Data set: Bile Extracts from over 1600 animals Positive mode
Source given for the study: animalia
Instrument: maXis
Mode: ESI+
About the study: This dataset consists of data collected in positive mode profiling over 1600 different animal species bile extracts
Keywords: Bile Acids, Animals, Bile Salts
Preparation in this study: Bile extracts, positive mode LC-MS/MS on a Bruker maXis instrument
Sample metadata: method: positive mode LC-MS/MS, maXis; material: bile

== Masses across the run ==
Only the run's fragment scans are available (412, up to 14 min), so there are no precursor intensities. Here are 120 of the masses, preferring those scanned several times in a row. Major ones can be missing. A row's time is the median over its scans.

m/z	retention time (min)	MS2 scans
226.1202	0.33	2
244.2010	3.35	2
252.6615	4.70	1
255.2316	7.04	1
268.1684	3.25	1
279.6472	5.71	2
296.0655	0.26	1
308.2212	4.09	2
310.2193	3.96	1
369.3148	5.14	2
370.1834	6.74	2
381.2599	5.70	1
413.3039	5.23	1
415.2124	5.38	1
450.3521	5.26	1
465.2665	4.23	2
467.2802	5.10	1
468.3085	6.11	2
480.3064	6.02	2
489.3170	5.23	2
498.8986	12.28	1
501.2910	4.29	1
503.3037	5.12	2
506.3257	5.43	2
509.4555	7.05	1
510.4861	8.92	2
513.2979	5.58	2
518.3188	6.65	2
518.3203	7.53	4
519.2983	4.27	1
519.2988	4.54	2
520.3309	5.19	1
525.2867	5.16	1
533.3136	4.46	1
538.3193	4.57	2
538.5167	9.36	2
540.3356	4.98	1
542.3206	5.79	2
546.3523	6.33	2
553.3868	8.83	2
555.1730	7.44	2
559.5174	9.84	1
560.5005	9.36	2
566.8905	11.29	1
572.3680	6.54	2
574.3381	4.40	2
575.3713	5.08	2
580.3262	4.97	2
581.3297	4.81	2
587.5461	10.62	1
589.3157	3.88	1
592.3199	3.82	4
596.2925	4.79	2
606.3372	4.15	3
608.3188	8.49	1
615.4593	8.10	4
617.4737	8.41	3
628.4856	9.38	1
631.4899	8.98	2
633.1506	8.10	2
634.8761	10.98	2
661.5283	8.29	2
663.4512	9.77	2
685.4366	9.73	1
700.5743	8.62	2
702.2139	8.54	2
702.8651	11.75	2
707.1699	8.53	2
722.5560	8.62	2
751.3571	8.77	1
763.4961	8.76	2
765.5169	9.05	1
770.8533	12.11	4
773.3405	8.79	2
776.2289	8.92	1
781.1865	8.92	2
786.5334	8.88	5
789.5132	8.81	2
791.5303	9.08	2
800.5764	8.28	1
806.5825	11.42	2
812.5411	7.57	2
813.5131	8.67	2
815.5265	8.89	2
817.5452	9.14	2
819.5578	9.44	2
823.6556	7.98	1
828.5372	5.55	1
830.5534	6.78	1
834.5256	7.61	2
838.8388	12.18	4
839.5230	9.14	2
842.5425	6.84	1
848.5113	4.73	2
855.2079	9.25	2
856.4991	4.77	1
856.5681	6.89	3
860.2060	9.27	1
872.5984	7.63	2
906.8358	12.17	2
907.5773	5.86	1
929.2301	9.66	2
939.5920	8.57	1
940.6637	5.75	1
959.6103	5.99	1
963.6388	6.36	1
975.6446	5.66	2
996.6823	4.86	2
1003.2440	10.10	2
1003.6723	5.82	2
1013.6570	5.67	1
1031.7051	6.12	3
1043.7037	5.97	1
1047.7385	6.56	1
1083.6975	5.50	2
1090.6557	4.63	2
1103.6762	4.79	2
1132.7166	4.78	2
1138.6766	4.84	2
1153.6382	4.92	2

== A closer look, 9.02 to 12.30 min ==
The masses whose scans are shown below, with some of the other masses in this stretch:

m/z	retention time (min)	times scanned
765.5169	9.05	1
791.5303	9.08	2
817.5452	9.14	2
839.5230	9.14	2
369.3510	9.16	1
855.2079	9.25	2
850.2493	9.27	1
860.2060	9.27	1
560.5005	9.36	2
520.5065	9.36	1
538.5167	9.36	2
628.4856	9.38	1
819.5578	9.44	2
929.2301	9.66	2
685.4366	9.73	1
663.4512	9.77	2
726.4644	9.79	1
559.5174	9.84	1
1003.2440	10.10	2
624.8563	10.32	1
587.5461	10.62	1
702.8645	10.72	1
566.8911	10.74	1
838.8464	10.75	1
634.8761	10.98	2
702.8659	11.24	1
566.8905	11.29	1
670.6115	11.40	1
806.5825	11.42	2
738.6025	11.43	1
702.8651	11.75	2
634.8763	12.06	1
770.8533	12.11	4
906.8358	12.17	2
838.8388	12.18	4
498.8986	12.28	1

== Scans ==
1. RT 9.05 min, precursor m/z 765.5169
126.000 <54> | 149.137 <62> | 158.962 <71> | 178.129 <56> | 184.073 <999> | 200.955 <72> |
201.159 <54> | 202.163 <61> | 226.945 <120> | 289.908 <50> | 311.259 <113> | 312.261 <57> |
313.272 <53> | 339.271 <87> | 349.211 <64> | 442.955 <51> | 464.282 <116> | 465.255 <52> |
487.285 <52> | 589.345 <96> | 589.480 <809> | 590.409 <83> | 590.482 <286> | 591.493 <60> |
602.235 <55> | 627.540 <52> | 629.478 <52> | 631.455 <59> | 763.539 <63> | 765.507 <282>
Best ion formula, uncertain: C43H75NO8P+. The selected precursor is its M+1 isotope peak. Estimated probability 0.61.

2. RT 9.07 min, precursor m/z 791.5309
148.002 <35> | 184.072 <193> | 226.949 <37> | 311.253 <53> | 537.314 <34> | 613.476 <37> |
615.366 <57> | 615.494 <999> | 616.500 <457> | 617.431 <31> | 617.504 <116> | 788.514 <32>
Best ion formula, uncertain: C45H77NO8P+.

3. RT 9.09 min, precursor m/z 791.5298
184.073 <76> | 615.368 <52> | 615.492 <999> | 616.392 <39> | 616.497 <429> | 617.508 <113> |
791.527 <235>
Tentatively the lipid PE 38:4 (C43H78NO8P, [M+Na]+). The selected precursor is its M+1 isotope peak. Estimated probability 0.64.

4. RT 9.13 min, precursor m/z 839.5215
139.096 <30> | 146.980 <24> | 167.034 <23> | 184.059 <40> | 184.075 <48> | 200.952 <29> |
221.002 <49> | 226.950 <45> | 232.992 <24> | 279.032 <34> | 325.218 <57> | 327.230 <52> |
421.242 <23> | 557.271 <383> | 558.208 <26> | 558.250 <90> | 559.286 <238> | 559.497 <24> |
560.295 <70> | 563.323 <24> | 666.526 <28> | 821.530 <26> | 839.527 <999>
Best ion formula, uncertain: C44H81KO10P+. Another ion of the same compound would help confirm this.

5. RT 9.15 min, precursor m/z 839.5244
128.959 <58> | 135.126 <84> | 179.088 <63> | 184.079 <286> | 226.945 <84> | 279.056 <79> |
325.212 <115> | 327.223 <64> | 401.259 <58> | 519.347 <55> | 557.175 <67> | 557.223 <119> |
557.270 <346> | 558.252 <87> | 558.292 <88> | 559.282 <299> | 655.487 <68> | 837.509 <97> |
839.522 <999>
Best ion formula, uncertain: C44H81KO10P+. Another ion of the same compound would help confirm this. Estimated probability 0.53.
Assigned peaks: 839.522 C44H81KO10P+ (precursor); 557.223 C25H43KO9P+; 128.959 C2H2KO4+

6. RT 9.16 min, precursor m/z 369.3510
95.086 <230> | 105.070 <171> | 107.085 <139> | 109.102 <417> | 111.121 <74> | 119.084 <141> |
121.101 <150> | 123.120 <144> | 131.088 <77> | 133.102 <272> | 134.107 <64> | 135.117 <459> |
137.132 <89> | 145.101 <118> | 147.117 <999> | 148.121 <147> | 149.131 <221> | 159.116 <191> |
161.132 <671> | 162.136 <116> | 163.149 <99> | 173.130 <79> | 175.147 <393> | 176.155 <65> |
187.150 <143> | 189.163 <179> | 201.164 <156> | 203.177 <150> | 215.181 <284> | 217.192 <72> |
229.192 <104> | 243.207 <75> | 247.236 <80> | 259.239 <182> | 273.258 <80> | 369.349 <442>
Ion formula C27H45+; adduct and structure open. Estimated probability 1.00.
Assigned peaks: 369.349 C27H45+ (precursor); 273.258 C20H33+ loss of C7H12; 203.177 C15H23+ loss of C12H22; 201.164 C15H21+ loss of C12H24; 189.163 C14H21+ loss of C13H24; 187.150 C14H19+ loss of C13H26; 175.147 C13H19+ loss of C14H26; 163.149 C12H19+; 161.132 C12H17+; 159.116 C12H15+; 149.131 C11H17+; 147.117 C11H15+; 145.101 C11H13+; 137.132 C10H17+; 135.117 C10H15+; 133.102 C10H13+; 121.101 C9H13+; 109.102 C8H13+; 107.085 C8H11+; 105.070 C8H9+; 95.086 C7H11+

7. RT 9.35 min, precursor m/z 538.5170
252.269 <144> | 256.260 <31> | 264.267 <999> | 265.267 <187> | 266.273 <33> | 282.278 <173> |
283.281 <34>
Level 3: Cer 18:1;O2/16:0 | C34H67NO3 | [M+H]+.
Assigned peaks: 282.278 C18H36NO+; 264.267 C18H34N+; 252.269 C17H34N+

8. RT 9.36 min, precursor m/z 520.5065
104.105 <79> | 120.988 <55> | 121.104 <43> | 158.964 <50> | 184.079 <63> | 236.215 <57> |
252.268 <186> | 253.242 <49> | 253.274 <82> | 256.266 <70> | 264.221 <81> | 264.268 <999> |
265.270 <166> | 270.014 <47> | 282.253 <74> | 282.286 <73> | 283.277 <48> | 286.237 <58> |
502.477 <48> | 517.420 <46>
Comes out with scan 7, and the two masses fit one molecule, C34H67NO3, as [M+H]+ there and [M+H-H2O]+ here. [M+H-H2O]+ of Cer 18:1;O2/16:0, C34H67NO3 (rule-based lipid annotation).
Assigned peaks: 264.268 C18H34N+; 252.268 C17H34N+

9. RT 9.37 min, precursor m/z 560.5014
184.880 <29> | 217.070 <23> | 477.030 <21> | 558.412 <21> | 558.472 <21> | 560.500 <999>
Comes out with scan 7, and the two masses fit one molecule, C34H67NO3, as [M+H]+ there and [M+Na]+ here. Without that clue: Best ion formula, uncertain: C36H66NO3+. A better scan would help confirm this.

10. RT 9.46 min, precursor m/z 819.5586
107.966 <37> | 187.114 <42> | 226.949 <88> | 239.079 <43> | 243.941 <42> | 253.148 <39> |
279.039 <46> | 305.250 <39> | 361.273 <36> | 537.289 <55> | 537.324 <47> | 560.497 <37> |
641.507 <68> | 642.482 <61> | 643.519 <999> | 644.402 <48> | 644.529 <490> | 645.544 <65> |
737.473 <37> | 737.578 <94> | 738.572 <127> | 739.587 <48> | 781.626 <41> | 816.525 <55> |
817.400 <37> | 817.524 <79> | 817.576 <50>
Best ion formula, uncertain: C46H80N2O8P+. Another ion of the same compound would help confirm this. Estimated probability 0.64.
Assigned peaks: 537.324 C25H50N2O8P+

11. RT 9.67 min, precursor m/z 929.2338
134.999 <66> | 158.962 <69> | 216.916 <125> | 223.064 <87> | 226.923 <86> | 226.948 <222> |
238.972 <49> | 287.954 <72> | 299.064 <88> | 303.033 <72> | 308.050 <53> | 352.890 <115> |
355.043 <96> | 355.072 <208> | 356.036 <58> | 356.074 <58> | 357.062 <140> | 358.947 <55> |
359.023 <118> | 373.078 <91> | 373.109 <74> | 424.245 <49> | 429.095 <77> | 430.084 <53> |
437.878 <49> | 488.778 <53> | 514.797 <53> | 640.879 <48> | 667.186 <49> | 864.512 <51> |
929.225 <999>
Reads as siloxane background ion. A better scan would help confirm this. Estimated probability 0.92.

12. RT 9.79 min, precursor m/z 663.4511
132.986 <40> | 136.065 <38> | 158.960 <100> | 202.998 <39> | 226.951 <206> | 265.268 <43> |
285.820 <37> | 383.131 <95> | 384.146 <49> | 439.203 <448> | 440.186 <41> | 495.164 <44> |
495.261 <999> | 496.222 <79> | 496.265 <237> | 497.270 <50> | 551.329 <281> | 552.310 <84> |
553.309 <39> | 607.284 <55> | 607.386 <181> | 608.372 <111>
Likely Tris(2,4-di-tert-butylphenyl)phosphate, CC(C)(C)c1ccc(OP(=O)(Oc2ccc(C(C)(C)C)cc2C(C)(C)C)Oc2ccc(C(C)(C)C)cc2C(C)(C)C)c(C(C)(C)C)c1 (C42H63O4P, [M+H]+). Estimated probability 0.79.
Ranked candidates for C42H63O4P [M+H]+: Tris(2,4-di-tert-butylphenyl)phosphate, CC(C)(C)c1ccc(OP(=O)(Oc2ccc(C(C)(C)C)cc2C(C)(C)C)Oc2ccc(C(C)(C)C)cc2C(C)(C)C)c(C(C)(C)C)c1 79%; something else 21%
Assigned peaks: 607.386 C38H56O4P+ loss of C4H8; 551.329 C34H48O4P+ loss of C8H16; 495.261 C30H40O4P+ loss of C12H24; 439.203 C26H32O4P+

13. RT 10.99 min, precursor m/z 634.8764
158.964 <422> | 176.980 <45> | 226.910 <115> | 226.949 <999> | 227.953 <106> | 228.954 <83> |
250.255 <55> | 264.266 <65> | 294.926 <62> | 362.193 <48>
Reads as salt cluster ion. Estimated probability 0.80.

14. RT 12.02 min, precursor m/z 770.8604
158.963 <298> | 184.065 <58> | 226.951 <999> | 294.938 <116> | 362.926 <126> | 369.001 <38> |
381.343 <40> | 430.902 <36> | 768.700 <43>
Reads as salt cluster ion (C11H7O18F6Na10+). Estimated probability 0.90.

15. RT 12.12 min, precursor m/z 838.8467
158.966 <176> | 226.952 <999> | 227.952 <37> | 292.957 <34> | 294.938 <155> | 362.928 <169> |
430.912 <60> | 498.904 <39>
Reads as salt cluster ion (C12H8O20F6Na11+). Estimated probability 0.89.

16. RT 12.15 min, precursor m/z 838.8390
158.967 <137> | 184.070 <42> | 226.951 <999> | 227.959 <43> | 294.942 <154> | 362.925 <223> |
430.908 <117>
Reads as salt cluster ion. Estimated probability 0.89.

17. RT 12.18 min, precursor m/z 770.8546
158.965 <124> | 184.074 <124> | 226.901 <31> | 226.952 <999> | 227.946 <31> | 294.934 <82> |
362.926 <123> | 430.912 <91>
Reads as salt cluster ion. Estimated probability 0.90.

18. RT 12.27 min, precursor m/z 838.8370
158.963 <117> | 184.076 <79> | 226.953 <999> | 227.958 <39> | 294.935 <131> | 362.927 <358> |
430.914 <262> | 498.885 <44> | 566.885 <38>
Reads as salt cluster ion. Estimated probability 0.89.

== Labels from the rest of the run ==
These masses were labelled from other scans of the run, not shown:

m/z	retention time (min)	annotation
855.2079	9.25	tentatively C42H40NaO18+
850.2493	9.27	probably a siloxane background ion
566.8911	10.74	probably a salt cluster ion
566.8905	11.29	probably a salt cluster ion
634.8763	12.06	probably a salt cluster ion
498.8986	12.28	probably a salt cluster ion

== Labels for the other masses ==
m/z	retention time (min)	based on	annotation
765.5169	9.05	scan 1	perhaps an isotope peak of C43H75NO8P+
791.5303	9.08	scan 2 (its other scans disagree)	perhaps an isotope peak of C45H77NO8P+
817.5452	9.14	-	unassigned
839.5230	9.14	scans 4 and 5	tentatively C44H81KO10P+
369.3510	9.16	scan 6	C27H45+
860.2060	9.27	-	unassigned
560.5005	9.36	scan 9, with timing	tentatively C36H66NO3+, though it may just be [M+Na]+ of the molecule that gives 538.5167 (Cer 18:1;O2/16:0)
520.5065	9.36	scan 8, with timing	probably [M+H-H2O]+ of the molecule that gives 538.5167 (Cer 18:1;O2/16:0)
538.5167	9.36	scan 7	Cer 18:1;O2/16:0, C34H67NO3 [M+H]+
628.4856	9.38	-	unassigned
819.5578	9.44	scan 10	tentatively C46H80N2O8P+
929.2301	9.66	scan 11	probably a siloxane background ion
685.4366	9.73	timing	probably [M+Na]+ of the molecule that gives 663.4512 (likely Tris(2,4-di-tert-butylphenyl)phosphate), usually a lab contaminant
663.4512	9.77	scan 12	likely Tris(2,4-di-tert-butylphenyl)phosphate, C42H63O4P [M+H]+, usually a lab contaminant
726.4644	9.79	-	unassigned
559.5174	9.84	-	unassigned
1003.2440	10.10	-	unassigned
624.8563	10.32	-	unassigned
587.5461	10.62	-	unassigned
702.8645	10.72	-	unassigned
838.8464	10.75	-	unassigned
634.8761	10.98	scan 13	probably a salt cluster ion
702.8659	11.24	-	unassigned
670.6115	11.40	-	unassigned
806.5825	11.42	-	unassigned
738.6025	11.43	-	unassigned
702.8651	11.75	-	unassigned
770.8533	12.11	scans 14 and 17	probably a salt cluster ion
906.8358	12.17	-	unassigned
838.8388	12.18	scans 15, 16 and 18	probably a salt cluster ion

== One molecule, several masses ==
- At 9.36 min, 2 masses probably come from one molecule, Cer 18:1;O2/16:0 (C34H67NO3): 538.5167 [M+H]+ and 520.5065 [M+H-H2O]+.
- At 9.77 min, 2 masses probably come from one molecule, likely Tris(2,4-di-tert-butylphenyl)phosphate (C42H63O4P), usually a lab contaminant: 663.4512 [M+H]+ and 685.4366 [M+Na]+.